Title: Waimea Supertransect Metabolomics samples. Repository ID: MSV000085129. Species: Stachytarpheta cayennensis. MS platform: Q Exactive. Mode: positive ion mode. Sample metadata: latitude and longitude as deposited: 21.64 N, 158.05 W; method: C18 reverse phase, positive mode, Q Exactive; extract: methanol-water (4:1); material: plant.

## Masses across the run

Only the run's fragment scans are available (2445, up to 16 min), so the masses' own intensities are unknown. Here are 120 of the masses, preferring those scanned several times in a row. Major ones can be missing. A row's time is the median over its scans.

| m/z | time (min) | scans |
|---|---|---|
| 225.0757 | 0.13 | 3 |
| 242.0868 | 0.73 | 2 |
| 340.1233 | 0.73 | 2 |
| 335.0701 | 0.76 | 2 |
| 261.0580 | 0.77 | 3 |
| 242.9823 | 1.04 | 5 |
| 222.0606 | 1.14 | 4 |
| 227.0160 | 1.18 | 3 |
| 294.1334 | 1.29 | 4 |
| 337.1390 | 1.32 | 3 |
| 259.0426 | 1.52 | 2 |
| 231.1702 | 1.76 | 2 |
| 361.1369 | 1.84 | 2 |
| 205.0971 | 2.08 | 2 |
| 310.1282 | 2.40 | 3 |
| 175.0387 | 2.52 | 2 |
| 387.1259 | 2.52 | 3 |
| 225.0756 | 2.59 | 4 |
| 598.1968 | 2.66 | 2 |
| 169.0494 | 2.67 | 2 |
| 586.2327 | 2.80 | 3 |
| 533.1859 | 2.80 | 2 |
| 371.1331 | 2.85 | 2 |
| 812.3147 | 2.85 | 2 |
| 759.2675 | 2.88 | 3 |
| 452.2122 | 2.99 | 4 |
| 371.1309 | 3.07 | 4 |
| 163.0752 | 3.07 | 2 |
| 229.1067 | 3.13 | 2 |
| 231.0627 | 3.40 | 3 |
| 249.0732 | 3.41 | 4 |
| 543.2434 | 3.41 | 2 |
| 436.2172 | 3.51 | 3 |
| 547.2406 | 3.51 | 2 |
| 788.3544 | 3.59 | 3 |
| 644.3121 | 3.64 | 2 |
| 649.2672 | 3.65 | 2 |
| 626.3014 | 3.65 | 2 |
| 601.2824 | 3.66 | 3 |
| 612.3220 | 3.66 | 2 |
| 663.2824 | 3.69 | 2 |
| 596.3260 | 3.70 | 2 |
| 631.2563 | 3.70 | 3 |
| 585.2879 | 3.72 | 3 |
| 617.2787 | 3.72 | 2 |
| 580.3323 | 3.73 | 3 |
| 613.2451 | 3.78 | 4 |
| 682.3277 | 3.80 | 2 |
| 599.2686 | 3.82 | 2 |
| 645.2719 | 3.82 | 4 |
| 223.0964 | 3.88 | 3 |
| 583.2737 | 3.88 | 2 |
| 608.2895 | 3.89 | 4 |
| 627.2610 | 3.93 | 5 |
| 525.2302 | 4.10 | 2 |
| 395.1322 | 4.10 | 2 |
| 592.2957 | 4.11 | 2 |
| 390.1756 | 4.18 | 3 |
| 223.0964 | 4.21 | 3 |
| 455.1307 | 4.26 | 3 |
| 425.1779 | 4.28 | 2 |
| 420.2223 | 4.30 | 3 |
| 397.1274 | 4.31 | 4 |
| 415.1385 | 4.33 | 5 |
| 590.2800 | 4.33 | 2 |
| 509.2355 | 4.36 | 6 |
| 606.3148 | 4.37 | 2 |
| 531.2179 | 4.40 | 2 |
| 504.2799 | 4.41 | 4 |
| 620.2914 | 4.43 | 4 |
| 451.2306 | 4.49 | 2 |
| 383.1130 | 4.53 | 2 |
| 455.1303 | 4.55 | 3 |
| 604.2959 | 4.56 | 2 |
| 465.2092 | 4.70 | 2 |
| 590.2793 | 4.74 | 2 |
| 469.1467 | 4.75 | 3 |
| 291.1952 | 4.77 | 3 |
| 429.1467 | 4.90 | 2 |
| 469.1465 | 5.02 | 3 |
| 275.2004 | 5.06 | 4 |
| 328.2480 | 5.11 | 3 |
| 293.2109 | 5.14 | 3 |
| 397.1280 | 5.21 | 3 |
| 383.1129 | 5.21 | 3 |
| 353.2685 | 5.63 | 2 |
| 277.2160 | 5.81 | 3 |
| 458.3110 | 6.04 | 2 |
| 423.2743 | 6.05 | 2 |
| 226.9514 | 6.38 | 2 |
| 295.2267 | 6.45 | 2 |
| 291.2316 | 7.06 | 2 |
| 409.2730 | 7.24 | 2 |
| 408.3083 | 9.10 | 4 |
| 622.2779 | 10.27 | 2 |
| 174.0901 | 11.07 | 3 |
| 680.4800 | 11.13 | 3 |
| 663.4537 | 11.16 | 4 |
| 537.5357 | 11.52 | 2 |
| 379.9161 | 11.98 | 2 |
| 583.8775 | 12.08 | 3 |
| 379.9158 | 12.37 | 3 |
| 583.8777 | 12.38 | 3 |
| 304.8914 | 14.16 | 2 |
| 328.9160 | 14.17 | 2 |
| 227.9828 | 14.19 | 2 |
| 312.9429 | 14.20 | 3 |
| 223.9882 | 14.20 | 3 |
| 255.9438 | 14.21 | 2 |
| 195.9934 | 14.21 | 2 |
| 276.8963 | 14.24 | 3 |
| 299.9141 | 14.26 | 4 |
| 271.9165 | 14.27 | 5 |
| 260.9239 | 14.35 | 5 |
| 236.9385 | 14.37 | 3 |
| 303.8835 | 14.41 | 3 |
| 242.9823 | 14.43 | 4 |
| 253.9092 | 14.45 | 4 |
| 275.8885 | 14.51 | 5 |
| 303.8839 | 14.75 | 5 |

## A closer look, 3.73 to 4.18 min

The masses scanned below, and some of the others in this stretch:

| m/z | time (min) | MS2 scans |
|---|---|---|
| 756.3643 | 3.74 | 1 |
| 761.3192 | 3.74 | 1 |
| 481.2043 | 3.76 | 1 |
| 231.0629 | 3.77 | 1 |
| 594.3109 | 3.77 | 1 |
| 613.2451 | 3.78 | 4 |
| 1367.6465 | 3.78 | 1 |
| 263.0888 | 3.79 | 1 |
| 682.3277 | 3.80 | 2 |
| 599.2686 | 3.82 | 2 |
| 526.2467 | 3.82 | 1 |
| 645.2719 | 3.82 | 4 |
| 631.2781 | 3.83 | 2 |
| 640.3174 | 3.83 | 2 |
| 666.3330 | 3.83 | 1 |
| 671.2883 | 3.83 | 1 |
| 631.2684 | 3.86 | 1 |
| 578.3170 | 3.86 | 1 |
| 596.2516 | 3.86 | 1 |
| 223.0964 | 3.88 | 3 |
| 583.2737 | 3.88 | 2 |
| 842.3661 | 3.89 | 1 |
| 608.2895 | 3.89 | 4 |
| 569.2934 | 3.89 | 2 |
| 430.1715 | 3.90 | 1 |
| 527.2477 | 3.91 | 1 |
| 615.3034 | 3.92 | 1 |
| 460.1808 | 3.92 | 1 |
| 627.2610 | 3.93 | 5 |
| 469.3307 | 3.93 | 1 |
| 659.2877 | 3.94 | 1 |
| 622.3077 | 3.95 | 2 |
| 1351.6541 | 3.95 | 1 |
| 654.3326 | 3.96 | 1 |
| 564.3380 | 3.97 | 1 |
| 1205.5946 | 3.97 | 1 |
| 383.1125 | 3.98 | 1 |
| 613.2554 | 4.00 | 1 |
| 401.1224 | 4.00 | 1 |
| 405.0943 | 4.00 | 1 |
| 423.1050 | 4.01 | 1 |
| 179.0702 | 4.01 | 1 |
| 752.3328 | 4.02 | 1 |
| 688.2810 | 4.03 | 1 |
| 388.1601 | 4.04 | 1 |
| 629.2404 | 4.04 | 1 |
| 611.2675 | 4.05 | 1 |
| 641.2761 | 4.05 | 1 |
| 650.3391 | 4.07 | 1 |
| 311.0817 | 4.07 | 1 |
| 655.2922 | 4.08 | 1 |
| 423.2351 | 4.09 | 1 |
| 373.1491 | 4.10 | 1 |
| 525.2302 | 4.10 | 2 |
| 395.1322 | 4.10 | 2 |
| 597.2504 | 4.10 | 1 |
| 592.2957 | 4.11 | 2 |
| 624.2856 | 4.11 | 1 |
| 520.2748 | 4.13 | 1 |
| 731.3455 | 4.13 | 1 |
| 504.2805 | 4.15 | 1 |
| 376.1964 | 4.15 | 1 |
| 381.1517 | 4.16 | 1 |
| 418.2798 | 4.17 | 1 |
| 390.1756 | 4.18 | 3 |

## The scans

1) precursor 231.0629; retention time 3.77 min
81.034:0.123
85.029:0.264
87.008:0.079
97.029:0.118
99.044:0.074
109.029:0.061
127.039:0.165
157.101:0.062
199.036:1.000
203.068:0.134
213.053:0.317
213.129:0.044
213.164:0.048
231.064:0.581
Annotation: Mass differences fit H2O to 213.053, CO to 203.068, CH4O to 199.036. Fragments with one fitting formula: 127.039 C6H7O3+, 97.029 C5H5O2+, 87.008 C3H3O3+, 85.029 C4H5O2+, 81.034 C5H5O+. Formula candidates: C6H16O7P+, score 0.65; C11H12NaO4+, score 0.24. The first would be C6H15O7P as [M+H]+.

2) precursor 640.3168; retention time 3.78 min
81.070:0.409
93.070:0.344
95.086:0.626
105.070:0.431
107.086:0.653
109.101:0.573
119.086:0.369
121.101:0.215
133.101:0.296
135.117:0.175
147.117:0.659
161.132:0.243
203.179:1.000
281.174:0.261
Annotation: C28H50NO15+; most likely C28H46O15 as [M+NH4]+. No structure assigned. Another ion of the same compound would help confirm this.

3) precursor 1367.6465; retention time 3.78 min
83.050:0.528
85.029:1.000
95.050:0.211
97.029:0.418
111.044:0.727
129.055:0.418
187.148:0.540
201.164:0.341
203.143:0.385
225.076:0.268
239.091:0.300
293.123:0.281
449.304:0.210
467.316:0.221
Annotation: Best ion formula, uncertain: C64H103O31+.

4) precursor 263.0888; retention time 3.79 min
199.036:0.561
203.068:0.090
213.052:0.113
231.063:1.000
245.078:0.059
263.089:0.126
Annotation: Mass differences fit CH4O to 231.063. Best ion formula, uncertain: C12H16NaO5+. May be an in-source fragment.

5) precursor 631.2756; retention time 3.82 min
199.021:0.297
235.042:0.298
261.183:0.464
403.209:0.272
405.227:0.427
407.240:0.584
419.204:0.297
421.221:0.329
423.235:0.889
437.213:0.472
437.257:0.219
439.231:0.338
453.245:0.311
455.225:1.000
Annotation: Formula candidates: C28H48NaO12S+, score 0.38.

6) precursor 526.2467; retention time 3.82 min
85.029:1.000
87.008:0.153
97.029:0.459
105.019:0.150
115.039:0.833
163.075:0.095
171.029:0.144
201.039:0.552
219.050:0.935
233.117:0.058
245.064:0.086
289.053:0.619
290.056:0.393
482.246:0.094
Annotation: C22H40NO13+; most likely C22H36O13 as [M+NH4]+. No structure assigned. A better scan would help confirm this.

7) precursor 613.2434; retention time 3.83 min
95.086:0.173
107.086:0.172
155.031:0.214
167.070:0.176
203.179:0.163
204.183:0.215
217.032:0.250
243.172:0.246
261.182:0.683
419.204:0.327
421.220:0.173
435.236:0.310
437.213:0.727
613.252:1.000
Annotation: Mass differences fit C6H8O6 to 437.213. Fragments with one fitting formula: 107.086 C8H11+, 95.086 C7H11+.

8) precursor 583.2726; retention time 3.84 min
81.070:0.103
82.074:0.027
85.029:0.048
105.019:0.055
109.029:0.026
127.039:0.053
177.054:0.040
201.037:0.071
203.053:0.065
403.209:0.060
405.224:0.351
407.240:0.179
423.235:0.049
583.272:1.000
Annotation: Mass differences fit C6H8O6 to 407.240, C6H12O6 to 403.209. Best ion formula, uncertain: C27H44NaO12+.

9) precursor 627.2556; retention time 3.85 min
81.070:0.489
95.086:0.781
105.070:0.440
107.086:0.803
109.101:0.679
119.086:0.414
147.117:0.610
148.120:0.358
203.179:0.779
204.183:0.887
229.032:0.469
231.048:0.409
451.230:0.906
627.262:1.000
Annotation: Fragments with one fitting formula: 147.117 C11H15+, 109.101 C8H13+, 107.086 C8H11+, 95.086 C7H11+, 81.070 C6H9+.

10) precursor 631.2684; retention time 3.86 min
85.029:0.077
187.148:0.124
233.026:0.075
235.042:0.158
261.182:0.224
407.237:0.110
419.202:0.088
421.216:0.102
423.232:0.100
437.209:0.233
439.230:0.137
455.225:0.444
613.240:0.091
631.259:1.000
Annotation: Fragments with one fitting formula: 85.029 C4H5O2+.

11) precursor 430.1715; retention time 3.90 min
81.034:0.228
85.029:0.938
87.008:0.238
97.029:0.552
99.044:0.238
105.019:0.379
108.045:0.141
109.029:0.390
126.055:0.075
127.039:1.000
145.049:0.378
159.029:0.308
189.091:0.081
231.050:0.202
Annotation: Tentatively C=CCc1ccc(OC2OC(COC(=O)CC(=O)O)C(O)C(O)C2O)c(OC)c1 or a related isomer (C19H24O10, [M+NH4]+).
Possible structures for C19H24O10 [M+NH4]+ (probability):
- 0.26 C=CCc1ccc(OC2OC(COC(=O)CC(=O)O)C(O)C(O)C2O)c(OC)c1
- 0.74 other

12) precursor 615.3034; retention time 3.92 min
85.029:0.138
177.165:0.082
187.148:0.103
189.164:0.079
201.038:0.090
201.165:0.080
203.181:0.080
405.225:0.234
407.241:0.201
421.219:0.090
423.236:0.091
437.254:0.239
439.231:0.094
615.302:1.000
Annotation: Fragments with one fitting formula: 85.029 C4H5O2+.

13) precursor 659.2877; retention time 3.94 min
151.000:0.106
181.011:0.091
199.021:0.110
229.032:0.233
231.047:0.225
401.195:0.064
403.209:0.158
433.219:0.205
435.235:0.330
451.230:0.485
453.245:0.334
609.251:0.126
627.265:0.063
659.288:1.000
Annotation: Best ion formula, uncertain: C29H48NaO15+.

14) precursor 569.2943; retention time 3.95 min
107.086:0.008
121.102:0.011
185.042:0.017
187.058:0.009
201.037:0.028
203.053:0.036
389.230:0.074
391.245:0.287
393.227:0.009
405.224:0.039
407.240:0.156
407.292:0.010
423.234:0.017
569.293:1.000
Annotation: C27H46NaO11+; most likely C27H46O11 as [M+Na]+. No structure assigned.

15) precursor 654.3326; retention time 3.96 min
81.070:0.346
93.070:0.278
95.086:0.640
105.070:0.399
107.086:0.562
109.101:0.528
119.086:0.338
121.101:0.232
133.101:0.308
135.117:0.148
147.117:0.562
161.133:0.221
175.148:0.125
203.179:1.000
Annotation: C29H52NO15+; most likely C29H48O15 as [M+NH4]+. No structure assigned.

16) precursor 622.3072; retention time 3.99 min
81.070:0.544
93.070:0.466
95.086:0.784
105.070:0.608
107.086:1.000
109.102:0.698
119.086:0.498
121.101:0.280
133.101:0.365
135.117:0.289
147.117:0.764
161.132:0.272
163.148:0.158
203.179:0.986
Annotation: Best ion formula, uncertain: C28H48NO14+.

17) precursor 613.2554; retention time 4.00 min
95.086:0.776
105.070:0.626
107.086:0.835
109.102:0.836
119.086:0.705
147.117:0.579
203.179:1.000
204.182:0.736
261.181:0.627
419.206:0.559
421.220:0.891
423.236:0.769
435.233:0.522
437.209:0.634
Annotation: Fragments with one fitting formula: 119.086 C9H11+, 109.102 C8H13+, 107.086 C8H11+, 105.070 C8H9+, 95.086 C7H11+. Formula candidates: C23H41N4O15+, score 0.22.

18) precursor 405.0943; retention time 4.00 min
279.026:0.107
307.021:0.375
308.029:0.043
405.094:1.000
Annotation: C21H18NaO7+; most likely C21H18O7 as [M+Na]+. No structure assigned.

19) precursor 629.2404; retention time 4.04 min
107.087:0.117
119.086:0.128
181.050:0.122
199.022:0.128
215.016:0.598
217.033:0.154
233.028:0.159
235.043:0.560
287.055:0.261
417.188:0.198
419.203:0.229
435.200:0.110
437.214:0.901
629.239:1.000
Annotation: Best ion formula, uncertain: C27H42NaO15+. Another ion of the same compound would help confirm this.

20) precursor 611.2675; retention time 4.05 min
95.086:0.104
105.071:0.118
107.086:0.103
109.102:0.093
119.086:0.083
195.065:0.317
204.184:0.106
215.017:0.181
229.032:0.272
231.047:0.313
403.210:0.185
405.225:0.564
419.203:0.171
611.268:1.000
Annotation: Fragments with one fitting formula: 119.086 C9H11+, 109.102 C8H13+, 107.086 C8H11+.

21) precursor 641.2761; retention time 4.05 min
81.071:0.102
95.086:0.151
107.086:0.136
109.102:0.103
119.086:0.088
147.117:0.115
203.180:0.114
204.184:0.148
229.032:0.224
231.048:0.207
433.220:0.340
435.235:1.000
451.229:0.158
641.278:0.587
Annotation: Best ion formula, uncertain: C29H46NaO14+.

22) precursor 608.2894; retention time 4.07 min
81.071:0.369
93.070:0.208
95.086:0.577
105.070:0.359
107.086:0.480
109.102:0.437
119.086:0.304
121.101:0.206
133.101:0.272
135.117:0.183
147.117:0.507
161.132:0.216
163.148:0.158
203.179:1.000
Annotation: C27H46NO14+; most likely C27H42O14 as [M+NH4]+. No structure assigned.

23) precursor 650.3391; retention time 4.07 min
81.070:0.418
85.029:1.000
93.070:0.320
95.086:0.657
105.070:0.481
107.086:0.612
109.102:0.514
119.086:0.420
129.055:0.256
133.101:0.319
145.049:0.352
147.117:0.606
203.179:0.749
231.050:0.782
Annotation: C30H52NO14+; most likely C30H48O14 as [M+NH4]+. No structure assigned. Class: Prenol lipids.

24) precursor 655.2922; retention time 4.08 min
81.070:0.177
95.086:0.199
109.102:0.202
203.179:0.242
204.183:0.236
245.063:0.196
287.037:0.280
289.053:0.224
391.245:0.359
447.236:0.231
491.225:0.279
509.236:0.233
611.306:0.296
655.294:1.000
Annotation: Elutes with scan 23, and together they fit one molecule, C30H48O14, as [M+NH4]+ there and [M+Na]+ here. The ion is then C30H48NaO14+.

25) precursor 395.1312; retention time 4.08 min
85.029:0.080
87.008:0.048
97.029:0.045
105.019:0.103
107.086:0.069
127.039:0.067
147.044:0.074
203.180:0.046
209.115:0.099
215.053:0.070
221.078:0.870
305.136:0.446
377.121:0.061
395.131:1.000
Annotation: C17H24NaO9+; most likely C17H24O9 as [M+Na]+. No structure assigned.

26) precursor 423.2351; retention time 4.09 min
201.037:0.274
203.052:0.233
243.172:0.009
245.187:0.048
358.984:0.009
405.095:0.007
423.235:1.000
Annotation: C21H36NaO7+; most likely C21H36O7 as [M+Na]+. No structure assigned.

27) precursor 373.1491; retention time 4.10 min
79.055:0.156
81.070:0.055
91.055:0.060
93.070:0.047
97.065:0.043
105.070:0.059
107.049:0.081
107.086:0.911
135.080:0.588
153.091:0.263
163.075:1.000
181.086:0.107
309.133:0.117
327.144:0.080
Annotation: Comes out with scan 25, and the two masses fit one molecule, C17H24O9, as [M+Na]+ there and [M+H]+ here. So this ion is probably C17H25O9+.

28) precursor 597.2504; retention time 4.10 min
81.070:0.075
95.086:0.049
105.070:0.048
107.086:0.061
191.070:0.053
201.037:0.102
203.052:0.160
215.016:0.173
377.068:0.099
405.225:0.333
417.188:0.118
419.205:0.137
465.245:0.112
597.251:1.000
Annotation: C27H42NaO13+; most likely C27H42O13 as [M+Na]+. No structure assigned.

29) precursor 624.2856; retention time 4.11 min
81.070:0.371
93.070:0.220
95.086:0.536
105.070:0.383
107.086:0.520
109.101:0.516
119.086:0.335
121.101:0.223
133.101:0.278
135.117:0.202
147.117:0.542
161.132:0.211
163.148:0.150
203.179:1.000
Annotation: C27H46NO15+; most likely C27H42O15 as [M+NH4]+. No structure assigned.

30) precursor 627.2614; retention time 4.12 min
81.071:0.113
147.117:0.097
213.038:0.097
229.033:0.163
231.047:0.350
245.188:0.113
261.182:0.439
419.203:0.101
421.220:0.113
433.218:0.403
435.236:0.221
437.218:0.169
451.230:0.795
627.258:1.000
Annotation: Mass differences fit C6H8O6 to 451.230. Fragments with one fitting formula: 147.117 C11H15+.

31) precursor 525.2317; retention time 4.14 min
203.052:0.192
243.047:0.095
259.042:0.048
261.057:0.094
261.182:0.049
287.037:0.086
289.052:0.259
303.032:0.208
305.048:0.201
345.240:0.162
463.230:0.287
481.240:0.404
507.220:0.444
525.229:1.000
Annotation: C24H38NaO11+; most likely C24H38O11 as [M+Na]+. No structure assigned.

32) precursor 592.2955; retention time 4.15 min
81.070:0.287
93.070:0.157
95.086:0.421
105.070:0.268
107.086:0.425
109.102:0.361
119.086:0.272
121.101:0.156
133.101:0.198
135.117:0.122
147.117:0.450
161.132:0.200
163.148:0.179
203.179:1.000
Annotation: Comes out with scan 28, and the two masses fit one molecule, C27H42O13, as [M+Na]+ there and [M+NH4]+ here. The ion is then C27H46NO13+.

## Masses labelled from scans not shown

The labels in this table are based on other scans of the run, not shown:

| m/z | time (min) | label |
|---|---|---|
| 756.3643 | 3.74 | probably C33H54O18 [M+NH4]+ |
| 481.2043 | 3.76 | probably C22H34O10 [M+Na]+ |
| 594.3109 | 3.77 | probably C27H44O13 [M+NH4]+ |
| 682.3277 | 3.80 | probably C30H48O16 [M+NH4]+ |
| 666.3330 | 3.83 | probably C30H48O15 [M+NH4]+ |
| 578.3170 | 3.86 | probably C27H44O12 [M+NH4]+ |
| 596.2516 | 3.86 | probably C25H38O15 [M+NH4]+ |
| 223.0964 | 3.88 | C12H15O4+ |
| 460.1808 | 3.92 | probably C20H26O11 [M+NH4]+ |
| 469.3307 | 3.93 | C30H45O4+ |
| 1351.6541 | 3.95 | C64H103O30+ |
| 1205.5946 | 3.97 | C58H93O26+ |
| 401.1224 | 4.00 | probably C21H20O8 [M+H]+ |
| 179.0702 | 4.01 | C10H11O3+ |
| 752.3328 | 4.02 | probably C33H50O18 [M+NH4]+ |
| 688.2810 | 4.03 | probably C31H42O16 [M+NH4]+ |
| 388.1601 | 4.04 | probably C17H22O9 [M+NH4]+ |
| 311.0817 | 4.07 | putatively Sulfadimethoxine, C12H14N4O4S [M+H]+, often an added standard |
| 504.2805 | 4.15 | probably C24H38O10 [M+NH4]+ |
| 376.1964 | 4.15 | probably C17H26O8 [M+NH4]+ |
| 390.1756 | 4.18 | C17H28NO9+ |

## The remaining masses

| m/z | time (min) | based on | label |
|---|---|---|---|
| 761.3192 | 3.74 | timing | probably [M+Na]+ of the molecule that gives 756.3643 (C33H54O18) |
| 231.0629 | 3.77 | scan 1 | unassigned |
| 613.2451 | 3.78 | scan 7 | unassigned |
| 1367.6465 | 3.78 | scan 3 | tentatively C64H103O31+ |
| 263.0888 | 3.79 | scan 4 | tentatively C12H16NaO5+ |
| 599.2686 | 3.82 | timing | probably [M+Na]+ of the molecule that gives 594.3109 (C27H44O13) |
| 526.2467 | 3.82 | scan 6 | probably C22H36O13 [M+NH4]+ |
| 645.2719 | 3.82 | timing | probably [M+Na]+ of the molecule that gives 640.3174 (C28H46O15) |
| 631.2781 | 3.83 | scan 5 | unassigned |
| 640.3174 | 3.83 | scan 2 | probably C28H46O15 [M+NH4]+ |
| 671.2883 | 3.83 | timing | probably [M+Na]+ of the molecule that gives 666.3330 (C30H48O15) |
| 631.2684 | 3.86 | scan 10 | unassigned |
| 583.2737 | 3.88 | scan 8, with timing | probably [M+Na]+ of the molecule that gives 578.3170 (C27H44O12) |
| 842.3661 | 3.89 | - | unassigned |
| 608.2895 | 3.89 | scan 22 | probably C27H42O14 [M+NH4]+ |
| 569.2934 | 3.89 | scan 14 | probably C27H46O11 [M+Na]+ |
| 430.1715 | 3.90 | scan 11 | tentatively C=CCc1ccc(OC2OC(COC(=O)CC(=O)O)C(O)C(O)C2O)c(OC)c1 or an isomer, C19H24O10 [M+NH4]+ |
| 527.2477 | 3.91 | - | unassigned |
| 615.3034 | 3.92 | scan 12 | unassigned |
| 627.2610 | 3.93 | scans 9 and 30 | unassigned |
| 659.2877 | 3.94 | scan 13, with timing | probably [M+Na]+ of the molecule that gives 654.3326 (C29H48O15) |
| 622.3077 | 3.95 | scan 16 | tentatively C28H48NO14+ |
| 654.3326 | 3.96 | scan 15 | probably C29H48O15 [M+NH4]+ |
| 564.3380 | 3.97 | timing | probably [M+NH4]+ of the molecule that gives 569.2934 (C27H46O11) |
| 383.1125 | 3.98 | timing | probably [M+H-H2O]+ of the molecule that gives 401.1224 (C21H20O8) |
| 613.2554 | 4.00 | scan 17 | unassigned |
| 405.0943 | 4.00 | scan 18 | probably C21H18O7 [M+Na]+ |
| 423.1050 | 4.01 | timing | probably [M+Na]+ of the molecule that gives 401.1224 (C21H20O8) |
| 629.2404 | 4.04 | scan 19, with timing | probably [M+Na]+ of the molecule that gives 624.2856 (C27H42O15) |
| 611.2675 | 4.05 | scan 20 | unassigned |
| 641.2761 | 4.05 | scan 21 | tentatively C29H46NaO14+ |
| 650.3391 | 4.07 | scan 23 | probably C30H48O14 [M+NH4]+ |
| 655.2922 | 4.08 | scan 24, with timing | probably [M+Na]+ of the molecule that gives 650.3391 (C30H48O14) |
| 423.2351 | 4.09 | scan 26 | probably C21H36O7 [M+Na]+ |
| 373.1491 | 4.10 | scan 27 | probably C17H24O9 [M+H]+ |
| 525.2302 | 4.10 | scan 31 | probably C24H38O11 [M+Na]+ |
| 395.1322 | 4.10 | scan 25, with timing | probably [M+Na]+ of the molecule that gives 373.1491 (C17H24O9) |
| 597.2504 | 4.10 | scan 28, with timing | probably [M+Na]+ of the molecule that gives 592.2957 (C27H42O13) |
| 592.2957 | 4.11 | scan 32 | probably C27H42O13 [M+NH4]+ |
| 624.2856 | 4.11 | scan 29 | probably C27H42O15 [M+NH4]+ |
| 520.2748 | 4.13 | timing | probably [M+NH4]+ of the molecule that gives 525.2302 (C24H38O11) |
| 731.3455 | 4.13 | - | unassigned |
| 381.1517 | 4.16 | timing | probably [M+Na]+ of the molecule that gives 376.1964 (C17H26O8) |
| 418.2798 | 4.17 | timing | probably [M+NH4]+ of the molecule that gives 423.2351 (C21H36O7) |

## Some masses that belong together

- At 3.74 min, 2 masses probably come from one molecule, C33H54O18: 756.3643 [M+NH4]+ and 761.3192 [M+Na]+.
- At 3.77 min, 2 masses probably come from one molecule, C27H44O13: 594.3109 [M+NH4]+ and 599.2686 [M+Na]+.
- At 3.83 min, 2 masses probably come from one molecule, C28H46O15: 640.3174 [M+NH4]+ and 645.2719 [M+Na]+.
- At 3.83 min, 2 masses probably come from one molecule, C30H48O15: 666.3330 [M+NH4]+ and 671.2883 [M+Na]+.
- At 3.86 min, 2 masses probably come from one molecule, C27H44O12: 578.3170 [M+NH4]+ and 583.2737 [M+Na]+.
- At 3.89 min, 2 masses probably come from one molecule, C27H46O11: 569.2934 [M+Na]+ and 564.3380 [M+NH4]+.
- At 3.96 min, 2 masses probably come from one molecule, C29H48O15: 654.3326 [M+NH4]+ and 659.2877 [M+Na]+.
- At 4.00 min, 3 masses probably come from one molecule, C21H20O8: 401.1224 [M+H]+, 423.1050 [M+Na]+ and 383.1125 [M+H-H2O]+.
- At 4.07 min, 2 masses probably come from one molecule, C30H48O14: 650.3391 [M+NH4]+ and 655.2922 [M+Na]+.
- At 4.09 min, 2 masses probably come from one molecule, C21H36O7: 423.2351 [M+Na]+ and 418.2798 [M+NH4]+.
- At 4.10 min, 2 masses probably come from one molecule, C17H24O9: 373.1491 [M+H]+ and 395.1322 [M+Na]+.
- At 4.10 min, 2 masses probably come from one molecule, C24H38O11: 525.2302 [M+Na]+ and 520.2748 [M+NH4]+.
- At 4.11 min, 2 masses probably come from one molecule, C27H42O13: 592.2957 [M+NH4]+ and 597.2504 [M+Na]+.
- At 4.11 min, 2 masses probably come from one molecule, C27H42O15: 624.2856 [M+NH4]+ and 629.2404 [M+Na]+.
- At 4.15 min, 2 masses probably come from one molecule, C17H26O8: 376.1964 [M+NH4]+ and 381.1517 [M+Na]+.